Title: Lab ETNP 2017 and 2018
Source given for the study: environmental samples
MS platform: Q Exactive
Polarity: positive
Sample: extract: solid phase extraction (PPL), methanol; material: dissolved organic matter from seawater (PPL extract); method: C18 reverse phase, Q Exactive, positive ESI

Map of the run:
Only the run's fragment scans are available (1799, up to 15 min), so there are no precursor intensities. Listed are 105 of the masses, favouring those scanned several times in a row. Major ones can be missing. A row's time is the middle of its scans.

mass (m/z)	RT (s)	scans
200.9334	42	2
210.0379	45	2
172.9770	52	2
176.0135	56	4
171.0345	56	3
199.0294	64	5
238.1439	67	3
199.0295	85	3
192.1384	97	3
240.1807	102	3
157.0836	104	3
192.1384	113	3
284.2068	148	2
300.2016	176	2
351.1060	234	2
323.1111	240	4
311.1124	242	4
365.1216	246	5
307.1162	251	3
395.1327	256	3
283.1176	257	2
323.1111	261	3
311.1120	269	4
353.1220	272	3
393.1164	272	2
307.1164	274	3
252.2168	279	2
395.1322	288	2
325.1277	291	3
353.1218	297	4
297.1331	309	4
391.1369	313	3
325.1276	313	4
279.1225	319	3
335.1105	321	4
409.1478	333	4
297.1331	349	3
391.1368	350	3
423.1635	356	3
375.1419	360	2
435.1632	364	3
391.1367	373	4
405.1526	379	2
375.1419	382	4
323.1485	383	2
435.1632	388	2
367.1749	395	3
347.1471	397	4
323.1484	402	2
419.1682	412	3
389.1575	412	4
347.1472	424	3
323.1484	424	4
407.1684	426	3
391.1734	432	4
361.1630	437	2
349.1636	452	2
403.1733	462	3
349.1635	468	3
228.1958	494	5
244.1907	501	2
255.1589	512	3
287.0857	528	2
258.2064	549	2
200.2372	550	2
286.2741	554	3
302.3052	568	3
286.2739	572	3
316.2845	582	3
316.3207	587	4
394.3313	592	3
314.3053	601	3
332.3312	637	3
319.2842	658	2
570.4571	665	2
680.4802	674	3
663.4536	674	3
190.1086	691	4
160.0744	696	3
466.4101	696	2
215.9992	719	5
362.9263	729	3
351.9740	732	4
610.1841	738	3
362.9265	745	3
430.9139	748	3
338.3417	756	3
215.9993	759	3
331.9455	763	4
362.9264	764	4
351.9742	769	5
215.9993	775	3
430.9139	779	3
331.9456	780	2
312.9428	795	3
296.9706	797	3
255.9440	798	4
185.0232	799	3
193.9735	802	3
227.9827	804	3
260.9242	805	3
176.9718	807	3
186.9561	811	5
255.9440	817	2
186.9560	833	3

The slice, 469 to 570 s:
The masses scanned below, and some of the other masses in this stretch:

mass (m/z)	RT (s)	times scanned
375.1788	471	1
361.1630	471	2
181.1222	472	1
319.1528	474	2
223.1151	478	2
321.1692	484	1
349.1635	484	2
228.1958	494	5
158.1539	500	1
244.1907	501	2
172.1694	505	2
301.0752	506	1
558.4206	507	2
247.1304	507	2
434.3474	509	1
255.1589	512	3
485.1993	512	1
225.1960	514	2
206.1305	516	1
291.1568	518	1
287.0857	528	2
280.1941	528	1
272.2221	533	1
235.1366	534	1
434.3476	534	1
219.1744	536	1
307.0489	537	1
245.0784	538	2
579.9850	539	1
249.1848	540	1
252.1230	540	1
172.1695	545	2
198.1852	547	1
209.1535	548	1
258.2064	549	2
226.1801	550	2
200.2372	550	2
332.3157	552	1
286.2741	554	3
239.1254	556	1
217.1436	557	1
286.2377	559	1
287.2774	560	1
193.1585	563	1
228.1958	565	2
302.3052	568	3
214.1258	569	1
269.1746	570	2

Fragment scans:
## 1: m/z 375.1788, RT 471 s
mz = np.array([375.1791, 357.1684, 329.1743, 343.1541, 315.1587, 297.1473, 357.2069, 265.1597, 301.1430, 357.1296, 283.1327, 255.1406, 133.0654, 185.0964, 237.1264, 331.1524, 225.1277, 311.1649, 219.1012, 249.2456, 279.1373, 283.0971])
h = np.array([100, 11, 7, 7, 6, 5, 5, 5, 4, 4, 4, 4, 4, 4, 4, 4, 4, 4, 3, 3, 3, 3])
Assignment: Ion formula probably C21H27O6+. A better scan would help confirm this.
Peak assignments:
- 133.0654: C9H9O+
- 185.0964: C13H13O+
- 219.1012: C13H15O3+
- 225.1277: C16H17O+
- 265.1597: C19H21O+
- 279.1373: C19H19O2+
- 283.1327: C18H19O3+
- 301.1430: C18H21O4+
- 311.1649: C20H23O3+
- 315.1587: C19H23O4+
- 329.1743: C20H25O4+
- 343.1541: C20H23O5+
- 375.1791: C21H27O6+ (precursor)

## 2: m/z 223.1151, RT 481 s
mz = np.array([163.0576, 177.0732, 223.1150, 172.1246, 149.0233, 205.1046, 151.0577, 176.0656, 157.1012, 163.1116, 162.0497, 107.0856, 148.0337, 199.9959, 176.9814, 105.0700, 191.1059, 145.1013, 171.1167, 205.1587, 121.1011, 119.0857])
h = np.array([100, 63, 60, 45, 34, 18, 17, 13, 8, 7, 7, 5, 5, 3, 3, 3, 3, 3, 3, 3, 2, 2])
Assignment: Composition C13H19OS+; not identified further. Likely class: Thiophenols.
Peak assignments:
- 107.0856: C8H11+
- 151.0577: C9H11S+
- 157.1012: C12H13+
- 163.0576: C10H11S+
- 163.1116: C11H15O+
- 172.1246: C13H16+•
- 176.0656: C11H12S+•
- 177.0732: C11H13S+
- 205.1046: C13H17S+
- 223.1150: C13H19OS+ (precursor)

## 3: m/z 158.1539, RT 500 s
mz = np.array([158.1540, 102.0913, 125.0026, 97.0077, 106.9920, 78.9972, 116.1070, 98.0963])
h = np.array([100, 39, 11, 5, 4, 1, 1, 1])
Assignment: Composition C9H20NO+; not identified further.
Peak assignments:
- 102.0913: C5H12NO+
- 158.1540: C9H20NO+ (precursor)

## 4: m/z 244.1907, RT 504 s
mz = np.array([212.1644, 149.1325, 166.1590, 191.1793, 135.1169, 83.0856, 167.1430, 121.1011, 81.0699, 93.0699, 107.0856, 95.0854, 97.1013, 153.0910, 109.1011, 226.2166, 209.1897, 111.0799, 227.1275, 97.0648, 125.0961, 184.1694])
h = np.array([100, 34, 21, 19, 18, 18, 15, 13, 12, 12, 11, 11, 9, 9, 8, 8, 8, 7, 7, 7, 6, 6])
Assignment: Composition C13H26NO3+; not identified further. Likely class: Fatty Acyls.
Peak assignments:
- 81.0699: C6H9+
- 83.0856: C6H11+
- 93.0699: C7H9+
- 95.0854: C7H11+
- 97.0648: C6H9O+
- 97.1013: C7H13+
- 107.0856: C8H11+
- 109.1011: C8H13+
- 111.0799: C7H11O+
- 121.1011: C9H13+
- 125.0961: C8H13O+
- 135.1169: C10H15+
- 149.1325: C11H17+
- 166.1590: C11H20N+
- 167.1430: C11H19O+
- 184.1694: C11H22NO+
- 212.1644: C12H22NO2+

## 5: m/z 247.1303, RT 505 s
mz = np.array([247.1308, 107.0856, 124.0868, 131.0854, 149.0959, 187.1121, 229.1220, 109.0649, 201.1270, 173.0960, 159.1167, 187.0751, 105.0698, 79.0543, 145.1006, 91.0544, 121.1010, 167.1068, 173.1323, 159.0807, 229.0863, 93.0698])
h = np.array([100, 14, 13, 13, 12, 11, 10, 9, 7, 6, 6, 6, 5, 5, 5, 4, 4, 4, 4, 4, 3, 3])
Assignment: Composition C13H20NaO3+; not identified further. This ion alone may not settle the call.
Peak assignments:
- 79.0543: C6H7+
- 91.0544: C7H7+
- 93.0698: C7H9+
- 105.0698: C8H9+
- 107.0856: C8H11+
- 109.0649: C7H9O+
- 121.1010: C9H13+
- 131.0854: C10H11+
- 145.1006: C11H13+
- 149.0959: C10H13O+
- 159.0807: C11H11O+
- 159.1167: C12H15+
- 167.1068: C10H15O2+
- 173.0960: C12H13O+
- 173.1323: C13H17+
- 187.1121: C13H15O+
- 247.1308: C13H20NaO3+ (precursor)

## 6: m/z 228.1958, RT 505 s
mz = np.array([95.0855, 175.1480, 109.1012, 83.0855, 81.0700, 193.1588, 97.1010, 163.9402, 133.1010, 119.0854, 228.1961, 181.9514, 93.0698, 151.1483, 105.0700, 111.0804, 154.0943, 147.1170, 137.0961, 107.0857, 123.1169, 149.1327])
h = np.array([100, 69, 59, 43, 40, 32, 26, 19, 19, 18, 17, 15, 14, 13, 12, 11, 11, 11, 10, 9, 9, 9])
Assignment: Composition C13H26NO2+; not identified further. Likely class: Fatty Acyls.
Peak assignments:
- 81.0700: C6H9+
- 83.0855: C6H11+
- 93.0698: C7H9+
- 95.0855: C7H11+
- 97.1010: C7H13+
- 105.0700: C8H9+
- 107.0857: C8H11+
- 109.1012: C8H13+
- 111.0804: C7H11O+
- 119.0854: C9H11+
- 123.1169: C9H15+
- 133.1010: C10H13+
- 147.1170: C11H15+
- 149.1327: C11H17+
- 151.1483: C11H19+
- 175.1480: C13H19+
- 193.1588: C13H21O+
- 228.1961: C13H26NO2+ (precursor)

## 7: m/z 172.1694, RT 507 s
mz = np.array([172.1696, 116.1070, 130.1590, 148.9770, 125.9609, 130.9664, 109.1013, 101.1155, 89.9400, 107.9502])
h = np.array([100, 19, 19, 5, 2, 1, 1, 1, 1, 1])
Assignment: C10H22NO+; most likely C10H21NO as [M+H]+. No structure assigned. Likely class: Carboxylic acids and derivatives.
Structure candidates for C10H21NO [M+H]+, most likely first:
- N,N-Dibutylacetamide, CCCCN(CCCC)C(C)=O, p=17%
- other, p=83%
Peak assignments:
- 109.1013: C8H13+
- 116.1070: C6H14NO+
- 130.1590: C8H20N+
- 172.1696: C10H22NO+ (precursor)

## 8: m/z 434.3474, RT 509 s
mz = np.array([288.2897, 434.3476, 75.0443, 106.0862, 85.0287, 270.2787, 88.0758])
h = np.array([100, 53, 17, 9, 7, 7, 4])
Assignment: Composition C23H48NO6+; not identified further.
Peak assignments:
- 75.0443: C3H7O2+
- 85.0287: C4H5O2+
- 88.0758: C4H10NO+
- 106.0862: C4H12NO2+
- 270.2787: C17H36NO+
- 288.2897: C17H38NO2+
- 434.3476: C23H48NO6+ (precursor)

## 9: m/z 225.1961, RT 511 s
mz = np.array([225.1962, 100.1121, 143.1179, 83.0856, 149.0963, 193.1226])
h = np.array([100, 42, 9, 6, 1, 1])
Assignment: [M+H]+ of C13H24N2O: Dicyclohexylurea, O=C(NC1CCCCC1)NC1CCCCC1. Likely class: Organic carbonic acids and derivatives.
Structure candidates for C13H24N2O [M+H]+, most likely first:
- Dicyclohexylurea, O=C(NC1CCCCC1)NC1CCCCC1, p=97%
- other, p=3%
Peak assignments:
- 83.0856: C6H11+ (*C1CCCCC1)
- 100.1121: C6H14N+ (*NC1CCCCC1)
- 143.1179: C7H15N2O+ (*NC(=O)NC1CCCCC1)
- 225.1962: C13H25N2O+ (precursor)

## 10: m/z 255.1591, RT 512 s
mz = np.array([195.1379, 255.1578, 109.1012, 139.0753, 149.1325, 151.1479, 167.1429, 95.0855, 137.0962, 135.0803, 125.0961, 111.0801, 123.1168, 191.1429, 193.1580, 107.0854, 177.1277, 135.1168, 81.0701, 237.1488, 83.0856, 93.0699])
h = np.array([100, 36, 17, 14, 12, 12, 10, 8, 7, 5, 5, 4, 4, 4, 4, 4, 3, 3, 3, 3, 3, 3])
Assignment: Composition C14H23O4+; not identified further.
Peak assignments:
- 95.0855: C7H11+
- 109.1012: C8H13+
- 111.0801: C7H11O+
- 123.1168: C9H15+
- 125.0961: C8H13O+
- 135.0803: C9H11O+
- 137.0962: C9H13O+
- 139.0753: C8H11O2+
- 149.1325: C11H17+
- 151.1479: C11H19+
- 167.1429: C11H19O+
- 195.1379: C12H19O2+
- 255.1578: C14H23O4+ (precursor)

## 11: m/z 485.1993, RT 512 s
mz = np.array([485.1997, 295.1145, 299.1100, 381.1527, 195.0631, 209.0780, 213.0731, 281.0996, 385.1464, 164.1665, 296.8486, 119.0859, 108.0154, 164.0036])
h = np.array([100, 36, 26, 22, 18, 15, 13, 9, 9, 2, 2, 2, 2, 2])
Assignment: C21H34NaO11+; most likely C21H34O11 as [M+Na]+. No structure assigned. Likely class: Carboxylic acids and derivatives.
Structure candidates for C21H34O11 [M+Na]+, most likely first:
- COC(=O)CC(C)OC(=O)CC(C)OC(=O)CC(C)OC(=O)CC(C)OC(=O)CC(C)O (in silico), p=23%
- other, p=77%
Peak assignments:
- 119.0859: C9H11+
- 195.0631: C8H12NaO4+
- 209.0780: C9H14NaO4+
- 213.0731: C8H14NaO5+
- 281.0996: C12H18NaO6+
- 295.1145: C13H20NaO6+
- 299.1100: C12H20NaO7+
- 381.1527: C17H26NaO8+
- 385.1464: C16H26NaO9+
- 485.1997: C21H34NaO11+ (precursor)

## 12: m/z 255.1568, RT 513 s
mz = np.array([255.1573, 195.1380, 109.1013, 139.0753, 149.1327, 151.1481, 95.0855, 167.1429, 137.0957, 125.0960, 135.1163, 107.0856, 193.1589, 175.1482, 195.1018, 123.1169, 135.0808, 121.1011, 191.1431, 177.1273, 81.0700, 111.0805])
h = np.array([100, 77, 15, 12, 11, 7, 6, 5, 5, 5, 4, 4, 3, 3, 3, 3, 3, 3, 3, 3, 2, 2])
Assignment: Ion formula probably C12H24NaO4+.
Peak assignments:
- 95.0855: C7H11+
- 107.0856: C8H11+
- 109.1013: C8H13+
- 125.0960: C8H13O+
- 135.1163: C10H15+
- 137.0957: C9H13O+
- 139.0753: C8H11O2+
- 149.1327: C11H17+
- 151.1481: C11H19+
- 167.1429: C11H19O+
- 195.1380: C12H19O2+
- 255.1573: C12H24NaO4+ (precursor)

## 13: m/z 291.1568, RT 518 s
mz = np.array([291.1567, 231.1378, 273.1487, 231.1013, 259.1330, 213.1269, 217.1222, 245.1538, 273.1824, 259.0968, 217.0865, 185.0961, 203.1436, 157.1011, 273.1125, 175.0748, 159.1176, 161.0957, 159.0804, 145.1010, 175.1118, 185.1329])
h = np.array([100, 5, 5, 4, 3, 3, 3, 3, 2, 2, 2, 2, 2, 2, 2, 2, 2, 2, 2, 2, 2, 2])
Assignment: Composition C15H24NaO4+; not identified further. This ion alone may not settle the call.
Peak assignments:
- 145.1010: C11H13+
- 157.1011: C12H13+
- 159.0804: C11H11O+
- 159.1176: C12H15+
- 161.0957: C11H13O+
- 175.1118: C12H15O+
- 185.0961: C13H13O+
- 185.1329: C14H17+
- 203.1436: C14H19O+
- 213.1269: C15H17O+
- 217.1222: C14H17O2+
- 231.1378: C15H19O2+
- 291.1567: C15H24NaO4+ (precursor)

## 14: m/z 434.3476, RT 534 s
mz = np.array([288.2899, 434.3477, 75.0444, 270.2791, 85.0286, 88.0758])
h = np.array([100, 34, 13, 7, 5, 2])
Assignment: Composition C23H48NO6+; not identified further.
Peak assignments:
- 75.0444: C3H7O2+
- 85.0286: C4H5O2+
- 270.2791: C17H36NO+
- 288.2899: C17H38NO2+
- 434.3477: C23H48NO6+ (precursor)

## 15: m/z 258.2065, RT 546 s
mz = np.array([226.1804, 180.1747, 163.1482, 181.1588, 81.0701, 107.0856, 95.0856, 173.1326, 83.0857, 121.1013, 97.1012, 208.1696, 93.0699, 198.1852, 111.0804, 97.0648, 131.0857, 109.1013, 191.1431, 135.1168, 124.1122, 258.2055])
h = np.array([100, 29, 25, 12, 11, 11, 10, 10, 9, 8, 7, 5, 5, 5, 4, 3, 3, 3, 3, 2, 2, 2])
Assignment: Composition C14H28NO3+; not identified further. Likely class: Fatty Acyls.
Peak assignments:
- 81.0701: C6H9+
- 83.0857: C6H11+
- 93.0699: C7H9+
- 95.0856: C7H11+
- 97.1012: C7H13+
- 107.0856: C8H11+
- 121.1013: C9H13+
- 163.1482: C12H19+
- 173.1326: C13H17+
- 180.1747: C12H22N+
- 181.1588: C12H21O+
- 198.1852: C12H24NO+
- 208.1696: C13H22NO+
- 226.1804: C13H24NO2+
- 258.2055: C14H28NO3+ (precursor)

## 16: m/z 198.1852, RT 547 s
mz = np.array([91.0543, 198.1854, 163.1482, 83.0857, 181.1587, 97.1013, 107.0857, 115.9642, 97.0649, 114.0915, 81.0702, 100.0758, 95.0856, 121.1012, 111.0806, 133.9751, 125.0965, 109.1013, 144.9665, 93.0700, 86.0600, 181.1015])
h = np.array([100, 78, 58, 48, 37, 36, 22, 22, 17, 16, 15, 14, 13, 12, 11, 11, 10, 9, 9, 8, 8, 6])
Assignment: Composition C12H24NO+; not identified further.
Peak assignments:
- 81.0702: C6H9+
- 83.0857: C6H11+
- 86.0600: C4H8NO+
- 91.0543: C7H7+
- 93.0700: C7H9+
- 95.0856: C7H11+
- 97.0649: C6H9O+
- 97.1013: C7H13+
- 100.0758: C5H10NO+
- 107.0857: C8H11+
- 109.1013: C8H13+
- 111.0806: C7H11O+
- 114.0915: C6H12NO+
- 121.1012: C9H13+
- 125.0965: C8H13O+
- 163.1482: C12H19+
- 181.1587: C12H21O+
- 198.1854: C12H24NO+ (precursor)

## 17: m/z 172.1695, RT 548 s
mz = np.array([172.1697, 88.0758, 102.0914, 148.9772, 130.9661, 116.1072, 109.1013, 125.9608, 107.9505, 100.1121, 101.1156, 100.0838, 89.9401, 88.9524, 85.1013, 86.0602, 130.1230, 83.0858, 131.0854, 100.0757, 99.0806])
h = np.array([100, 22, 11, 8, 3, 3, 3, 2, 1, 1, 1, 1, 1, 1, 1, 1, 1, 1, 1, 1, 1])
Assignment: C10H22NO+; most likely C10H21NO as [M+H]+. No structure assigned.
Structure candidates for C10H21NO [M+H]+, most likely first:
- Decanamide, CCCCCCCCCC(N)=O, p=12%
- N,N-Dimethyloctanamide, CCCCCCCC(=O)N(C)C, p=7%
- other, p=81%
Peak assignments:
- 85.1013: C6H13+
- 86.0602: C4H8NO+
- 88.0758: C4H10NO+
- 100.1121: C6H14N+
- 102.0914: C5H12NO+
- 109.1013: C8H13+
- 116.1072: C6H14NO+
- 172.1697: C10H22NO+ (precursor)

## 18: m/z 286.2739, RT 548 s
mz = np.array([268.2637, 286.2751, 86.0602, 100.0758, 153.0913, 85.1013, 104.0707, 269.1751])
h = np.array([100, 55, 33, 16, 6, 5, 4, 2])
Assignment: C17H36NO2+; most likely C17H35NO2 as [M+H]+. No structure assigned.
Peak assignments:
- 85.1013: C6H13+
- 86.0602: C4H8NO+
- 100.0758: C5H10NO+
- 268.2637: C17H34NO+
- 286.2751: C17H36NO2+ (precursor)

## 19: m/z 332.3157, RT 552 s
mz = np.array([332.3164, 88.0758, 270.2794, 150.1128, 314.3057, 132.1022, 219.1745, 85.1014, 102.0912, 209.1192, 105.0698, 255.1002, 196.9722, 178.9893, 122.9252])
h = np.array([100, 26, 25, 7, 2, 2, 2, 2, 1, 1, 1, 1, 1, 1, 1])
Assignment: Composition C19H42NO3+; not identified further. Likely class: Organonitrogen compounds.
Peak assignments:
- 85.1014: C6H13+
- 88.0758: C4H10NO+
- 102.0912: C5H12NO+
- 132.1022: C6H14NO2+
- 150.1128: C6H16NO3+
- 270.2794: C17H36NO+
- 314.3057: C19H40NO2+
- 332.3164: C19H42NO3+ (precursor)

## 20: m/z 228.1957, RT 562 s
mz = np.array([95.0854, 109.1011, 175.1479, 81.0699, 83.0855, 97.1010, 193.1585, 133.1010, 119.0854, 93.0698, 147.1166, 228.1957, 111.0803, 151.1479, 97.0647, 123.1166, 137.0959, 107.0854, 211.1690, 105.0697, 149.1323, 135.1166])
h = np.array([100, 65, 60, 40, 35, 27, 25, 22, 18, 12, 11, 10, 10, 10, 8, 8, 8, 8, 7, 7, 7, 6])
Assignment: Composition C13H26NO2+; not identified further. Likely class: Fatty Acyls.
Peak assignments:
- 81.0699: C6H9+
- 83.0855: C6H11+
- 93.0698: C7H9+
- 95.0854: C7H11+
- 97.0647: C6H9O+
- 97.1010: C7H13+
- 105.0697: C8H9+
- 107.0854: C8H11+
- 109.1011: C8H13+
- 111.0803: C7H11O+
- 119.0854: C9H11+
- 123.1166: C9H15+
- 133.1010: C10H13+
- 135.1166: C10H15+
- 147.1166: C11H15+
- 149.1323: C11H17+
- 151.1479: C11H19+
- 175.1479: C13H19+
- 193.1585: C13H21O+
- 211.1690: C13H23O2+
- 228.1957: C13H26NO2+ (precursor)

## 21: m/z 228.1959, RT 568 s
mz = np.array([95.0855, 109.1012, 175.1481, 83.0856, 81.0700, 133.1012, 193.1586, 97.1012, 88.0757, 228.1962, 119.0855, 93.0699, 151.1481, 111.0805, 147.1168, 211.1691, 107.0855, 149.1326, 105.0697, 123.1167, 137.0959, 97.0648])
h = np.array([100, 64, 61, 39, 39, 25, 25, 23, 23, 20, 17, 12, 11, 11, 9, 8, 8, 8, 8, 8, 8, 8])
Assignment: Composition C13H26NO2+; not identified further. Likely class: Fatty Acyls.
Peak assignments:
- 81.0700: C6H9+
- 83.0856: C6H11+
- 88.0757: C4H10NO+
- 93.0699: C7H9+
- 95.0855: C7H11+
- 97.0648: C6H9O+
- 97.1012: C7H13+
- 105.0697: C8H9+
- 107.0855: C8H11+
- 109.1012: C8H13+
- 111.0805: C7H11O+
- 119.0855: C9H11+
- 123.1167: C9H15+
- 133.1012: C10H13+
- 147.1168: C11H15+
- 149.1326: C11H17+
- 151.1481: C11H19+
- 175.1481: C13H19+
- 193.1586: C13H21O+
- 211.1691: C13H23O2+
- 228.1962: C13H26NO2+ (precursor)

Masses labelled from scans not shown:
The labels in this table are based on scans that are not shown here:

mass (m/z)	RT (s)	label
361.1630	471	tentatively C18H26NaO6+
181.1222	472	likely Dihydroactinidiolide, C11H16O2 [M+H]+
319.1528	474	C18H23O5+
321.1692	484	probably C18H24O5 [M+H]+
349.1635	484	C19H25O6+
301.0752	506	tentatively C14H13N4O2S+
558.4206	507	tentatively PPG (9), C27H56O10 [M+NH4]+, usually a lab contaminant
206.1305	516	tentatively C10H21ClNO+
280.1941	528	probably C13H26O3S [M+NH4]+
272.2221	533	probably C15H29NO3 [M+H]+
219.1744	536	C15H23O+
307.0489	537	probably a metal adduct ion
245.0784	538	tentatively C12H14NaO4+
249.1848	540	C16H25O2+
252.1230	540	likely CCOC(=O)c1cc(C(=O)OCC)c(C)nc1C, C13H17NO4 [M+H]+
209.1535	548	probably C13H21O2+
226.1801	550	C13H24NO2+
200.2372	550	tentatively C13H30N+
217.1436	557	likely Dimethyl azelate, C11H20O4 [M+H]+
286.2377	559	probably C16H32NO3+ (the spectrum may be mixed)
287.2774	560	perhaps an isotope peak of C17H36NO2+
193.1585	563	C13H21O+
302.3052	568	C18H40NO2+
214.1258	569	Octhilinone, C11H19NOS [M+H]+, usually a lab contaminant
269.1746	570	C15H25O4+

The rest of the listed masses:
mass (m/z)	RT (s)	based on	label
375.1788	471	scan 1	tentatively C21H27O6+
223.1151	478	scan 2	C13H19OS+
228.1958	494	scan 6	C13H26NO2+
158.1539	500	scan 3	C9H20NO+
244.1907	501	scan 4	C13H26NO3+
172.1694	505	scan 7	probably C10H21NO [M+H]+
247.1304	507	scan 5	probably C13H20NaO3+
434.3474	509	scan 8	C23H48NO6+
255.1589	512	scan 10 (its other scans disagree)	C14H23O4+
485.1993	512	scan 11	probably C21H34O11 [M+Na]+
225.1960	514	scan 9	Dicyclohexylurea, C13H24N2O [M+H]+, usually a lab contaminant
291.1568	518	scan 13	probably C15H24NaO4+
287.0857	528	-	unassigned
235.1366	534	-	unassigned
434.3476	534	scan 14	C23H48NO6+
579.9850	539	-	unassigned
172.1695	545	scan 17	probably C10H21NO [M+H]+
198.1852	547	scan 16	C12H24NO+
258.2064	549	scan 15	C14H28NO3+
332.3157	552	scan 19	C19H42NO3+
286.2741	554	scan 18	probably C17H35NO2 [M+H]+
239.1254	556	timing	probably [M+Na]+ of the molecule that gives 217.1436 (likely Dimethyl azelate)
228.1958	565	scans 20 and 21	C13H26NO2+

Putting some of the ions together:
- At 557 s, 2 masses probably come from one molecule, likely Dimethyl azelate (C11H20O4): 217.1436 [M+H]+ and 239.1254 [M+Na]+.